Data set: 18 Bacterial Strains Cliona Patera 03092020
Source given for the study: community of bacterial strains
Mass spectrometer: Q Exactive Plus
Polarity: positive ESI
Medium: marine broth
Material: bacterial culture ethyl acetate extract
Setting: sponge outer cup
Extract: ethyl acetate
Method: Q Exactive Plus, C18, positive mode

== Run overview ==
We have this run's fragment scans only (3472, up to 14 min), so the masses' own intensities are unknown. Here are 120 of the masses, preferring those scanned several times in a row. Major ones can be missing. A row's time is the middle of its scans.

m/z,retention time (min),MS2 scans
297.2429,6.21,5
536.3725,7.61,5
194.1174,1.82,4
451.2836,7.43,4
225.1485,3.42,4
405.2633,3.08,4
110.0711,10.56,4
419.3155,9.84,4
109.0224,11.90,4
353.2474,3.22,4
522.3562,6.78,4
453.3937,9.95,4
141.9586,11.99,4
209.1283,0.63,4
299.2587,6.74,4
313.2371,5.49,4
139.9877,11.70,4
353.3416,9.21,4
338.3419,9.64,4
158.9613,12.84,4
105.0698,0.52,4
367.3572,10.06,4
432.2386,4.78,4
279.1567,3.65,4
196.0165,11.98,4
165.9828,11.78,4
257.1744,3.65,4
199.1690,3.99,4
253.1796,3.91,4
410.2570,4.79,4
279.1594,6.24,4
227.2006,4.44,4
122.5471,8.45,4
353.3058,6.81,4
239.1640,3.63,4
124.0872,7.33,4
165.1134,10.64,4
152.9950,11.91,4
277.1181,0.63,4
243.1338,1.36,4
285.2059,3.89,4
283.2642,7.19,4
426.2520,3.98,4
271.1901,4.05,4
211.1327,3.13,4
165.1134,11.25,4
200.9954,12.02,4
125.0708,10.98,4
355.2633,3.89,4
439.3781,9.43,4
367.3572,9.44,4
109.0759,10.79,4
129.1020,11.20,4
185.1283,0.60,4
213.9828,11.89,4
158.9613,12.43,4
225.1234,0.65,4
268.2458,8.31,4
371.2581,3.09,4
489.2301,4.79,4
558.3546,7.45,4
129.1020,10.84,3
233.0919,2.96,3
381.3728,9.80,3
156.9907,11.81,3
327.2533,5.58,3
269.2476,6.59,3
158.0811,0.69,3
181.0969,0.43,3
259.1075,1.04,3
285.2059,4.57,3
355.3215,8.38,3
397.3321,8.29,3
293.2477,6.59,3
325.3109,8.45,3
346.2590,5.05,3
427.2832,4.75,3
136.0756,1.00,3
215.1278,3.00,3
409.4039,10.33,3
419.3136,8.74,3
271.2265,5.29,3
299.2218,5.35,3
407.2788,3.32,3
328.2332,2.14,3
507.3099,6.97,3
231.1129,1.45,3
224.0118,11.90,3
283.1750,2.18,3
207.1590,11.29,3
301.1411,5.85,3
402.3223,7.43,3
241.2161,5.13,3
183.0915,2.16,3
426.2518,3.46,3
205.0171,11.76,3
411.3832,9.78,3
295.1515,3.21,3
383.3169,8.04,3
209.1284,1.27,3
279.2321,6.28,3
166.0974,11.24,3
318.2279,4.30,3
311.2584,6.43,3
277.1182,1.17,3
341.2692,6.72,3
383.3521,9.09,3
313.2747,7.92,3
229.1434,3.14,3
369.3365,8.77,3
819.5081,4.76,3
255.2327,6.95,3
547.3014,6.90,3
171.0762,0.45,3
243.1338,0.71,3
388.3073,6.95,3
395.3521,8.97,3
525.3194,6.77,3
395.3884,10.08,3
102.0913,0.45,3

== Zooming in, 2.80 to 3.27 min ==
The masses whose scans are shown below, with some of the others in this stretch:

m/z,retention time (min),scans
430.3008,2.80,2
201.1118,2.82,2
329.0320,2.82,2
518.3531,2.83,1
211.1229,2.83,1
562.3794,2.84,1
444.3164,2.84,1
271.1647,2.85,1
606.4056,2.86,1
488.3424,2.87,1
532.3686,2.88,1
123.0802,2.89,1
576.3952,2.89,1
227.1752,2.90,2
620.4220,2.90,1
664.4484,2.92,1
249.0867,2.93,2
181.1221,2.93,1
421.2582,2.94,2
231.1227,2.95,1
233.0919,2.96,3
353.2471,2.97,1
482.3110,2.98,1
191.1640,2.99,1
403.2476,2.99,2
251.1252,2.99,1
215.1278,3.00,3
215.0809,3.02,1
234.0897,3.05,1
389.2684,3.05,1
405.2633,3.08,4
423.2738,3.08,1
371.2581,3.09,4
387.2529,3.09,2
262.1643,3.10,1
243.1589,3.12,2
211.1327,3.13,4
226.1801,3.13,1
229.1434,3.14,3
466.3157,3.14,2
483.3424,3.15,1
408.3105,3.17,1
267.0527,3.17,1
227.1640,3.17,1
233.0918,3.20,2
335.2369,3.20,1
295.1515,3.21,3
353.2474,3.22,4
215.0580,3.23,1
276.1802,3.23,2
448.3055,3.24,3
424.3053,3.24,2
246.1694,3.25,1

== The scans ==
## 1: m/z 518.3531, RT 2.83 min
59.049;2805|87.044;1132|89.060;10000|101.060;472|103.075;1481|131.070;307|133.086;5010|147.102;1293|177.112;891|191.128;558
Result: Likely formula C23H48O11 ([M+NH4]+, ion C23H52NO11+). Estimated probability 0.97. Class: Organooxygen compounds.
Peak formulas, by exact mass: m/z 59.049 C3H7O+ | m/z 87.044 C4H7O2+ | m/z 89.060 C4H9O2+ | m/z 101.060 C5H9O2+ | m/z 103.075 C5H11O2+ | m/z 133.086 C6H13O3+ | m/z 147.102 C7H15O3+ | m/z 177.112 C8H17O4+ | m/z 191.128 C9H19O4+

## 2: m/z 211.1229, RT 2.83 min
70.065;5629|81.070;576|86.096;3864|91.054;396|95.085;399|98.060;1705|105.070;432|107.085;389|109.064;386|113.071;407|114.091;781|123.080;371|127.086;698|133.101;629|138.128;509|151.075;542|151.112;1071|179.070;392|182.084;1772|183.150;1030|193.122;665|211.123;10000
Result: Likely formula C14H14N2 ([M+H]+, ion C14H15N2+).

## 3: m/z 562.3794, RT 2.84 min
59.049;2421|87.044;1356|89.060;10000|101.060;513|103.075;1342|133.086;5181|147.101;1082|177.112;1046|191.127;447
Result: Likely formula C25H52O12 ([M+NH4]+, ion C25H56NO12+). Estimated probability 0.99. Class: Organooxygen compounds.
Peak formulas, by exact mass: m/z 59.049 C3H7O+ | m/z 87.044 C4H7O2+ | m/z 89.060 C4H9O2+ | m/z 101.060 C5H9O2+ | m/z 103.075 C5H11O2+ | m/z 133.086 C6H13O3+ | m/z 147.101 C7H15O3+ | m/z 177.112 C8H17O4+ | m/z 191.127 C9H19O4+
Structure candidates for C25H52O12 [M+NH4]+, most likely first: CC(C)OCCOCCOCCOCCOCCOCCOCCOCCOCCOCCOCCO (0.06) | CCOCCOCCOCCOCCOCCOCCOCCOCCOCCOCCOCCOC (0.05) | CC(COCCOCCOCCOCCOCCO)OCC(C)OCC(C)OCCOCCOCCO (in silico) (0.04) | other (0.85)

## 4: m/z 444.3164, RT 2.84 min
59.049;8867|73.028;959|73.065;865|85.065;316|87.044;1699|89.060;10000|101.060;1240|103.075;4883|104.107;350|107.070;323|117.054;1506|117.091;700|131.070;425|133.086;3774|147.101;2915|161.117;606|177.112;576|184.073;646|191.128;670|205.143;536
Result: Likely formula C20H42O9 ([M+NH4]+, ion C20H46NO9+). Estimated probability 0.96. Class: Organooxygen compounds.
Peak formulas, by exact mass: m/z 59.049 C3H7O+ | m/z 73.028 C3H5O2+ | m/z 73.065 C4H9O+ | m/z 87.044 C4H7O2+ | m/z 89.060 C4H9O2+ | m/z 101.060 C5H9O2+ | m/z 103.075 C5H11O2+ | m/z 117.054 C5H9O3+ | m/z 117.091 C6H13O2+ | m/z 131.070 C6H11O3+ | m/z 133.086 C6H13O3+ | m/z 147.101 C7H15O3+ | m/z 161.117 C8H17O3+ | m/z 177.112 C8H17O4+ | m/z 191.128 C9H19O4+ | m/z 205.143 C10H21O4+

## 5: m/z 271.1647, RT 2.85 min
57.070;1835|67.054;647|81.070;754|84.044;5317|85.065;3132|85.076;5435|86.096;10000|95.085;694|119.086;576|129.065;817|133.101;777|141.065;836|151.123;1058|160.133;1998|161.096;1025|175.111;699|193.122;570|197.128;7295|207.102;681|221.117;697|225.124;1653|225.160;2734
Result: Level 4: C13H22N2O4 | [M+H]+.
Peak formulas, by exact mass: m/z 57.070 C4H9+ | m/z 67.054 C5H7+ | m/z 81.070 C6H9+ | m/z 84.044 C4H6NO+ | m/z 85.065 C5H9O+ | m/z 85.076 C4H9N2+ | m/z 86.096 C5H12N+ | m/z 95.085 C7H11+ | m/z 119.086 C9H11+ | m/z 129.065 C5H9N2O2+ | m/z 133.101 C10H13+ | m/z 141.065 C6H9N2O2+ | m/z 151.123 C9H15N2+ | m/z 160.133 C8H18NO2+ | m/z 161.096 C11H13O+ | m/z 175.111 C12H15O+ | m/z 193.122 C12H17O2+ loss of CH6N2O2 | m/z 197.128 C10H17N2O2+ loss of C3H6O2 | m/z 207.102 C12H15O3+ | m/z 225.124 C11H17N2O3+ loss of C2H6O | m/z 225.160 C12H21N2O2+ loss of CH2O2

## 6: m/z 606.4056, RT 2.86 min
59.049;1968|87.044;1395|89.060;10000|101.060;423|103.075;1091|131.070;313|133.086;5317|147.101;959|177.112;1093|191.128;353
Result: Likely formula C27H56O13 ([M+NH4]+, ion C27H60NO13+). Estimated probability 0.99. Class: Organooxygen compounds.
Peak formulas, by exact mass: m/z 59.049 C3H7O+ | m/z 87.044 C4H7O2+ | m/z 89.060 C4H9O2+ | m/z 101.060 C5H9O2+ | m/z 103.075 C5H11O2+ | m/z 133.086 C6H13O3+ | m/z 147.101 C7H15O3+ | m/z 177.112 C8H17O4+

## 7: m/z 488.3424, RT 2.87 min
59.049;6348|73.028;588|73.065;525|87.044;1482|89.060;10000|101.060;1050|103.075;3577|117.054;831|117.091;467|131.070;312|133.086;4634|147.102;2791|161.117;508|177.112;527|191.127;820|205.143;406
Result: Likely formula C22H46O10 ([M+NH4]+, ion C22H50NO10+). Estimated probability 0.98. Class: Organooxygen compounds.
Peak formulas, by exact mass: m/z 59.049 C3H7O+ | m/z 73.028 C3H5O2+ | m/z 73.065 C4H9O+ | m/z 87.044 C4H7O2+ | m/z 89.060 C4H9O2+ | m/z 101.060 C5H9O2+ | m/z 103.075 C5H11O2+ | m/z 117.054 C5H9O3+ | m/z 117.091 C6H13O2+ | m/z 133.086 C6H13O3+ | m/z 147.102 C7H15O3+ | m/z 161.117 C8H17O3+ | m/z 177.112 C8H17O4+ | m/z 191.127 C9H19O4+ | m/z 205.143 C10H21O4+
Structure candidates for C22H46O10 [M+NH4]+, most likely first: CCCOCCOCCOCCOCCOCCOCCOCCOCCOCCOC (0.28) | COCCOCCOCCOCCOCCOCCOCCOCCOCCOC(C)C (0.11) | other (0.61)

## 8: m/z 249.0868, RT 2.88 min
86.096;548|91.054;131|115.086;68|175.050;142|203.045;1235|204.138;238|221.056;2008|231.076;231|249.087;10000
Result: Likely formula C12H12N2O4 ([M+H]+, ion C12H13N2O4+). Estimated probability 0.96.
Peak formulas, by exact mass: m/z 91.054 C7H7+ | m/z 175.050 C9H7N2O2+ loss of C3H6O2 | m/z 203.045 C10H7N2O3+ loss of C2H6O | m/z 221.056 C10H9N2O4+ loss of C2H4 | m/z 231.076 C12H11N2O3+ loss of H2O | m/z 249.087 C12H13N2O4+ precursor
Structure candidates for C12H12N2O4 [M+H]+, most likely first: Hydroxynalidixic acid, CCn1cc(C(=O)O)c(=O)c2ccc(CO)nc21 (0.10) | CCn1cc(C(=O)O)c(=O)c2cc(O)c(C)nc21 (0.04) | other (0.86)

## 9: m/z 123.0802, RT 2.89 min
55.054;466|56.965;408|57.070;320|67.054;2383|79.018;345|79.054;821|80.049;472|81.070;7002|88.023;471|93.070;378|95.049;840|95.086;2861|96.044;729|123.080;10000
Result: Likely formula C8H10O ([M+H]+, ion C8H11O+). Estimated probability 0.83.
Peak formulas, by exact mass: m/z 55.054 C4H7+ loss of C4H4O | m/z 57.070 C4H9+ loss of C4H2O | m/z 67.054 C5H7+ loss of C3H4O | m/z 79.018 C5H3O+ loss of C3H8 | m/z 79.054 C6H7+ loss of C2H4O | m/z 81.070 C6H9+ loss of C2H2O | m/z 93.070 C7H9+ loss of CH2O | m/z 95.049 C6H7O+ loss of C2H4 | m/z 95.086 C7H11+ loss of CO | m/z 123.080 C8H11O+ precursor

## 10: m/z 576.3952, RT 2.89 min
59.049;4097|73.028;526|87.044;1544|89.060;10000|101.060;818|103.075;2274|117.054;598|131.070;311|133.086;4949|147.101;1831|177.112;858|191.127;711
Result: Likely formula C26H54O12 ([M+NH4]+, ion C26H58NO12+). Estimated probability 0.98. Class: Organooxygen compounds.
Peak formulas, by exact mass: m/z 59.049 C3H7O+ | m/z 73.028 C3H5O2+ | m/z 87.044 C4H7O2+ | m/z 89.060 C4H9O2+ | m/z 101.060 C5H9O2+ | m/z 103.075 C5H11O2+ | m/z 117.054 C5H9O3+ | m/z 133.086 C6H13O3+ | m/z 147.101 C7H15O3+ | m/z 177.112 C8H17O4+ | m/z 191.127 C9H19O4+
Structure candidates for C26H54O12 [M+NH4]+, most likely first: COCCOCCOCCOCCOCCOCCOCCOCCOCCOCCOCCOC(C)C (0.21) | CCCOCCOCCOCCOCCOCCOCCOCCOCCOCCOCCOCCOC (0.09) | CCCOCCOCCOCCOCC(COCCOCCOCCOC)OCCOCCOCCOC (0.04) | other (0.66)

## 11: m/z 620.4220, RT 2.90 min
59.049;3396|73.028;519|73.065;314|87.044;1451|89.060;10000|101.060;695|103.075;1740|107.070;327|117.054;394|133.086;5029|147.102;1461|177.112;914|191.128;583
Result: Likely formula C28H58O13 ([M+NH4]+, ion C28H62NO13+). Estimated probability 0.96. Class: Organooxygen compounds.
Peak formulas, by exact mass: m/z 59.049 C3H7O+ | m/z 73.028 C3H5O2+ | m/z 87.044 C4H7O2+ | m/z 89.060 C4H9O2+ | m/z 101.060 C5H9O2+ | m/z 103.075 C5H11O2+ | m/z 133.086 C6H13O3+ | m/z 147.102 C7H15O3+ | m/z 177.112 C8H17O4+ | m/z 191.128 C9H19O4+

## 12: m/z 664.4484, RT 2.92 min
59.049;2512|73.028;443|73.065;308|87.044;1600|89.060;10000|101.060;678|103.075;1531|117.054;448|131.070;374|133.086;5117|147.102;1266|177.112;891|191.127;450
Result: Likely formula C30H62O14 ([M+NH4]+, ion C30H66NO14+). Estimated probability 0.97. Class: Organooxygen compounds.
Peak formulas, by exact mass: m/z 59.049 C3H7O+ | m/z 73.028 C3H5O2+ | m/z 87.044 C4H7O2+ | m/z 89.060 C4H9O2+ | m/z 101.060 C5H9O2+ | m/z 103.075 C5H11O2+ | m/z 117.054 C5H9O3+ | m/z 133.086 C6H13O3+ | m/z 147.102 C7H15O3+ | m/z 177.112 C8H17O4+ | m/z 191.127 C9H19O4+

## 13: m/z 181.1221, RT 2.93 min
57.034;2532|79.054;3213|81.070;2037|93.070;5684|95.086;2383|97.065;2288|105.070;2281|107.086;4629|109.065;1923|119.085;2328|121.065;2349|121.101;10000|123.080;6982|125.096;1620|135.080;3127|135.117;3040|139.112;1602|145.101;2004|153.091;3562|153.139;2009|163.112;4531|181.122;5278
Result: Composition C11H17O2+; not identified further. Estimated probability 1.00.
Peak formulas, by exact mass: m/z 57.034 C3H5O+ | m/z 79.054 C6H7+ | m/z 81.070 C6H9+ | m/z 93.070 C7H9+ loss of C4H8O2 | m/z 95.086 C7H11+ loss of C4H6O2 | m/z 97.065 C6H9O+ loss of C5H8O | m/z 105.070 C8H9+ loss of C3H8O2 | m/z 107.086 C8H11+ loss of C3H6O2 | m/z 109.065 C7H9O+ loss of C4H8O | m/z 119.085 C9H11+ loss of C2H6O2 | m/z 121.065 C8H9O+ loss of C3H8O | m/z 123.080 C8H11O+ loss of C3H6O | m/z 125.096 C8H13O+ loss of C3H4O | m/z 135.080 C9H11O+ loss of C2H6O | m/z 135.117 C10H15+ loss of CH2O2 | m/z 139.112 C9H15O+ loss of C2H2O | m/z 145.101 C11H13+ loss of 2 H2O | m/z 153.091 C9H13O2+ loss of C2H4 | m/z 163.112 C11H15O+ loss of H2O | m/z 181.122 C11H17O2+ precursor

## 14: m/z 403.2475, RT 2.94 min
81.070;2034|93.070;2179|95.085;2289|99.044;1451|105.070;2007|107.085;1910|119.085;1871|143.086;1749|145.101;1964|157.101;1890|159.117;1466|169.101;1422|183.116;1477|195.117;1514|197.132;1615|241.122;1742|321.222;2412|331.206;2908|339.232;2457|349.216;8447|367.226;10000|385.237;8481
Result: Formula C24H34O5, ion [M+H]+. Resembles Dehydrocholic acid (CC(CCC(=O)O)C1CCC2C3C(=O)CC4CC(=O)CCC4(C)C3CC(=O)C12C) but not peak for peak; possibly an isomer. Class: Steroids and steroid derivatives.
Peak formulas, by exact mass: m/z 81.070 C6H9+ | m/z 93.070 C7H9+ | m/z 95.085 C7H11+ | m/z 99.044 C5H7O2+ | m/z 105.070 C8H9+ | m/z 107.085 C8H11+ | m/z 119.085 C9H11+ | m/z 143.086 C11H11+ | m/z 145.101 C11H13+ | m/z 157.101 C12H13+ | m/z 159.117 C12H15+ | m/z 169.101 C13H13+ | m/z 183.116 C14H15+ | m/z 195.117 C15H15+ | m/z 197.132 C15H17+ | m/z 241.122 C16H17O2+ | m/z 321.222 C23H29O+ | m/z 331.206 C24H27O+ | m/z 339.232 C23H31O2+ loss of CH2O2 + H2O | m/z 349.216 C24H29O2+ loss of 3 H2O | m/z 367.226 C24H31O3+ loss of 2 H2O | m/z 385.237 C24H33O4+ loss of H2O

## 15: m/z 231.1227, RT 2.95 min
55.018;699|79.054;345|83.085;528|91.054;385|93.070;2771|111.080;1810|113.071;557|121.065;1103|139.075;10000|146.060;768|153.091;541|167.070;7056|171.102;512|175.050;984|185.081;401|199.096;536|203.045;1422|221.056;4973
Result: Likely formula C11H18O5 ([M+H]+, ion C11H19O5+). Estimated probability 0.99.
Peak formulas, by exact mass: m/z 55.018 C3H3O+ | m/z 83.085 C6H11+ | m/z 93.070 C7H9+ | m/z 111.080 C7H11O+ | m/z 121.065 C8H9O+ | m/z 139.075 C8H11O2+ loss of C3H8O3 | m/z 153.091 C9H13O2+ loss of C2H6O3 | m/z 167.070 C9H11O3+ | m/z 171.102 C9H15O3+ loss of C2H4O2 | m/z 185.081 C9H13O4+ loss of C2H6O | m/z 199.096 C10H15O4+ loss of CH4O
Structure candidates for C11H18O5 [M+H]+, most likely first: dimethyl 4-oxononanedioate, COC(=O)CCCCC(=O)CCC(=O)OC (0.33) | dimethyl (2R,5R)-2,5-dimethyl-4-oxoheptanedioate, COC(=O)CC(C)C(=O)CC(C)C(=O)OC (0.05) | other (0.62)

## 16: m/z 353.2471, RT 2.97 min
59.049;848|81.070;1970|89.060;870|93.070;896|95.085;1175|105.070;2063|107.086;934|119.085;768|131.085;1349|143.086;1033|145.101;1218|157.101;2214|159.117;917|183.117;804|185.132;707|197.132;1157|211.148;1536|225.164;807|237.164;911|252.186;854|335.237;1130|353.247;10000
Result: Composition C24H33O2+; not identified further. Estimated probability 0.99. Class: Steroids and steroid derivatives.
Peak formulas, by exact mass: m/z 59.049 C3H7O+ | m/z 81.070 C6H9+ | m/z 93.070 C7H9+ | m/z 95.085 C7H11+ | m/z 105.070 C8H9+ | m/z 107.086 C8H11+ | m/z 119.085 C9H11+ | m/z 131.085 C10H11+ | m/z 143.086 C11H11+ | m/z 145.101 C11H13+ | m/z 157.101 C12H13+ | m/z 159.117 C12H15+ | m/z 183.117 C14H15+ | m/z 185.132 C14H17+ | m/z 197.132 C15H17+ | m/z 211.148 C16H19+ | m/z 225.164 C17H21+ | m/z 237.164 C18H21+ | m/z 252.186 C19H24+• | m/z 335.237 C24H31O+ loss of H2O | m/z 353.247 C24H33O2+ precursor

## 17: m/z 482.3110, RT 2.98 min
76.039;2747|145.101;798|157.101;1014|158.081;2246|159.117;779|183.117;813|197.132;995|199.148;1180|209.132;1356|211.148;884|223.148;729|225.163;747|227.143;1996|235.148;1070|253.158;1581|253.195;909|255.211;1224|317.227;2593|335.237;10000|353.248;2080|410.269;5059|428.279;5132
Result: Likely formula C26H43NO7 ([M+H]+, ion C26H44NO7+). Estimated probability 0.97. Class: Steroids and steroid derivatives.
Peak formulas, by exact mass: m/z 76.039 C2H6NO2+ | m/z 145.101 C11H13+ | m/z 157.101 C12H13+ | m/z 158.081 C7H12NO3+ | m/z 159.117 C12H15+ | m/z 183.117 C14H15+ | m/z 197.132 C15H17+ | m/z 199.148 C15H19+ | m/z 209.132 C16H17+ | m/z 211.148 C16H19+ | m/z 223.148 C17H19+ | m/z 225.163 C17H21+ | m/z 227.143 C16H19O+ | m/z 235.148 C18H19+ | m/z 253.158 C18H21O+ | m/z 253.195 C19H25+ | m/z 255.211 C19H27+ | m/z 317.227 C24H29+ | m/z 335.237 C24H31O+ | m/z 353.248 C24H33O2+ | m/z 410.269 C26H36NO3+ | m/z 428.279 C26H38NO4+ loss of 3 H2O

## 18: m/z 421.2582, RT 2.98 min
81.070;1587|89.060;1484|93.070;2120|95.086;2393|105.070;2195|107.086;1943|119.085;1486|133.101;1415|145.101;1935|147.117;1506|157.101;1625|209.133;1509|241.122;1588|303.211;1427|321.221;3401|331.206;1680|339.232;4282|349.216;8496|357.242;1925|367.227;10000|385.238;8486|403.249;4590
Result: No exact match. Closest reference: 3a-7,12-diketo-cholanic-acid, CC(CCC(=O)O)C1CCC2C3C(=O)CC4CC(O)CCC4(C)C3CC(=O)C12C ([M+H]+ 405.2636), shifted by +15.9949 (+O). 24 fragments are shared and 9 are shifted. That gives C24H36O6 ([M+H]+). Probably an extra oxygen (hydroxylated or oxidized form); the site is not known. Treat the relationship as a lead only.
Peak formulas, by exact mass: m/z 93.070 C7H9+ | m/z 95.086 C7H11+ | m/z 105.070 C8H9+ | m/z 107.086 C8H11+ | m/z 119.085 C9H11+ | m/z 133.101 C10H13+ | m/z 145.101 C11H13+ | m/z 147.117 C11H15+ | m/z 157.101 C12H13+ | m/z 209.133 C16H17+ | m/z 321.221 C23H29O+ | m/z 339.232 C23H31O2+ | m/z 349.216 C24H29O2+ | m/z 357.242 C23H33O3+ loss of CH2O2 + H2O | m/z 367.227 C24H31O3+ loss of 3 H2O | m/z 385.238 C24H33O4+ loss of 2 H2O | m/z 403.249 C24H35O5+ loss of H2O

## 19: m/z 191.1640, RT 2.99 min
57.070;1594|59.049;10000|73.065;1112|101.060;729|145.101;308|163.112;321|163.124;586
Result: Likely formula C10H22O3 ([M+H]+, ion C10H23O3+). Estimated probability 0.93. Class: Organooxygen compounds.
Peak formulas, by exact mass: m/z 57.070 C4H9+ | m/z 59.049 C3H7O+ | m/z 73.065 C4H9O+ | m/z 101.060 C5H9O2+
Structure candidates for C10H22O3 [M+H]+, most likely first: 1-(1-butoxypropan-2-yloxy)propan-2-ol, CCCCOCC(C)OCC(C)O (0.24) | 2-(2-butoxypropoxy)propan-1-ol, CCCCOC(C)COC(C)CO (0.05) | 3-(3-butoxypropoxy)propan-1-ol, CCCCOCCCOCCCO (in silico) (0.03) | other (0.68)

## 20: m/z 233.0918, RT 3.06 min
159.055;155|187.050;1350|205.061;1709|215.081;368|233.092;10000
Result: nalidixic acid, CCn1cc(C(=O)O)c(=O)c2ccc(C)nc21; C12H12N2O3, [M+H]+. No standard was run. Estimated probability 0.93. Class: Diazanaphthalenes.
Peak formulas, by exact mass: m/z 159.055 C9H7N2O+ loss of C3H6O2 | m/z 187.050 C10H7N2O2+ loss of C2H6O | m/z 205.061 C10H9N2O3+ loss of C2H4 | m/z 215.081 C12H11N2O2+ loss of H2O | m/z 233.092 C12H13N2O3+ precursor
Structure candidates for C12H12N2O3 [M+H]+, most likely first: nalidixic acid, CCn1cc(C(=O)O)c(=O)c2ccc(C)nc21 (0.93) | other (0.07)

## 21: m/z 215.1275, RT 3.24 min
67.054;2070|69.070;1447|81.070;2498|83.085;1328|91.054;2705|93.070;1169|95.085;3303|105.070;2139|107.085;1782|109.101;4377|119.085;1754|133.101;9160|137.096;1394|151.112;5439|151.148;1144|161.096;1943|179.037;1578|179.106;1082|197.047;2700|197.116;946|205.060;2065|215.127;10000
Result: Composition C11H19O4+; not identified further. Estimated probability 1.00.
Peak formulas, by exact mass: m/z 67.054 C5H7+ | m/z 69.070 C5H9+ | m/z 81.070 C6H9+ | m/z 83.085 C6H11+ | m/z 91.054 C7H7+ | m/z 93.070 C7H9+ | m/z 95.085 C7H11+ | m/z 105.070 C8H9+ | m/z 107.085 C8H11+ | m/z 109.101 C8H13+ | m/z 119.085 C9H11+ | m/z 133.101 C10H13+ | m/z 137.096 C9H13O+ loss of C2H6O3 | m/z 151.112 C10H15O+ loss of CH2O2 + H2O | m/z 161.096 C11H13O+ loss of 3 H2O | m/z 179.106 C11H15O2+ loss of 2 H2O | m/z 197.116 C11H17O3+ loss of H2O | m/z 215.127 C11H19O4+ precursor

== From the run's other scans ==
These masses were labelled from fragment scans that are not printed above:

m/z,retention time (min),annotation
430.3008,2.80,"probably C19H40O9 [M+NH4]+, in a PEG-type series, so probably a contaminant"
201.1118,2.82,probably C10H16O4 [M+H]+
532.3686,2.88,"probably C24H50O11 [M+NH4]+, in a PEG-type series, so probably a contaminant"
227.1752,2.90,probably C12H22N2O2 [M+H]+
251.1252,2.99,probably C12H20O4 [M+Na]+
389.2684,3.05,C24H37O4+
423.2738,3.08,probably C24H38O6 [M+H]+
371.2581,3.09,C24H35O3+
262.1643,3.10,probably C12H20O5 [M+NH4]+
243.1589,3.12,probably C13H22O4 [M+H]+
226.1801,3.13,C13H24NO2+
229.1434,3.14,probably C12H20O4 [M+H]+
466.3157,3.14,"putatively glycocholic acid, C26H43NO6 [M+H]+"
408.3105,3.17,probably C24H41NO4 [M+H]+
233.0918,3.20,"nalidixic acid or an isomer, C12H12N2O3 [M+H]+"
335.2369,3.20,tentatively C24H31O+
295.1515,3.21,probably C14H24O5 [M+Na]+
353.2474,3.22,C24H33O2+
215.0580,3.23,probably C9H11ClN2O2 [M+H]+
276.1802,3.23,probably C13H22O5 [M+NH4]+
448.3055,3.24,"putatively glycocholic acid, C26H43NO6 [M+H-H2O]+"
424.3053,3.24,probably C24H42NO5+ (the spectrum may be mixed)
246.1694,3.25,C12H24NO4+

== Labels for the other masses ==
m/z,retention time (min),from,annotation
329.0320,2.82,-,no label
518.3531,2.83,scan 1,"probably C23H48O11 [M+NH4]+, in a PEG-type series, so probably a contaminant"
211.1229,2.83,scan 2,probably C14H14N2 [M+H]+
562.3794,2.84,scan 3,"probably C25H52O12 [M+NH4]+, in a PEG-type series, so probably a contaminant"
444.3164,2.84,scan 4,"probably C20H42O9 [M+NH4]+, in a PEG-type series, so probably a contaminant"
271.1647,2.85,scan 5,probably C13H22N2O4 [M+H]+
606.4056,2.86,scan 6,"probably C27H56O13 [M+NH4]+, in a PEG-type series, so probably a contaminant"
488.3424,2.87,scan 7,"probably C22H46O10 [M+NH4]+, in a PEG-type series, so probably a contaminant"
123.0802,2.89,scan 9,probably C8H10O [M+H]+
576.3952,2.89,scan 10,"probably C26H54O12 [M+NH4]+, in a PEG-type series, so probably a contaminant"
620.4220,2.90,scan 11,"probably C28H58O13 [M+NH4]+, in a PEG-type series, so probably a contaminant"
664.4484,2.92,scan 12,"probably C30H62O14 [M+NH4]+, in a PEG-type series, so probably a contaminant"
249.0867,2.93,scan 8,probably C12H12N2O4 [M+H]+
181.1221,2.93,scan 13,C11H17O2+
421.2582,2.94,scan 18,probably C24H36O6 [M+H]+
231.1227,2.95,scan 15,probably C11H18O5 [M+H]+
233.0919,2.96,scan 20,"nalidixic acid, C12H12N2O3 [M+H]+"
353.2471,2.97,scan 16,C24H33O2+
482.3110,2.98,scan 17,probably C26H43NO7 [M+H]+
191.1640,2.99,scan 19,probably C10H22O3 [M+H]+
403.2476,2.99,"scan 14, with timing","tentatively Dehydrocholic acid or an isomer, C24H34O5 [M+H]+, though it may just be [M+H-H2O]+ of the molecule that gives 421.2582 (C24H36O6)"
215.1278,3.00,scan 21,C11H19O4+
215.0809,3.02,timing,probably [M+H-H2O]+ of the molecule that gives 233.0919 (nalidixic acid)
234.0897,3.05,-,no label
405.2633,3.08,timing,probably [M+H-H2O]+ of the molecule that gives 423.2738 (C24H38O6)
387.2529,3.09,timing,probably [M+H-2H2O]+ of the molecule that gives 423.2738 (C24H38O6)
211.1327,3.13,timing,probably [M+H-H2O]+ of the molecule that gives 229.1434 (C12H20O4)
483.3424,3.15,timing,probably [M+NH4]+ of the molecule that gives 466.3157 (putatively glycocholic acid)
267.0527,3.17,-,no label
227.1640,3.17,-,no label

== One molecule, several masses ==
- At 2.96 min, 2 masses probably come from one molecule, nalidixic acid (C12H12N2O3): 233.0919 [M+H]+ and 215.0809 [M+H-H2O]+.
- At 3.08 min, 3 masses probably come from one molecule, C24H38O6: 423.2738 [M+H]+, 405.2633 [M+H-H2O]+ and 387.2529 [M+H-2H2O]+.
- At 3.14 min, 2 masses probably come from one molecule, C12H20O4: 229.1434 [M+H]+ and 211.1327 [M+H-H2O]+.
- At 3.14 min, 2 masses probably come from one molecule, putatively glycocholic acid (C26H43NO6): 466.3157 [M+H]+ and 483.3424 [M+NH4]+.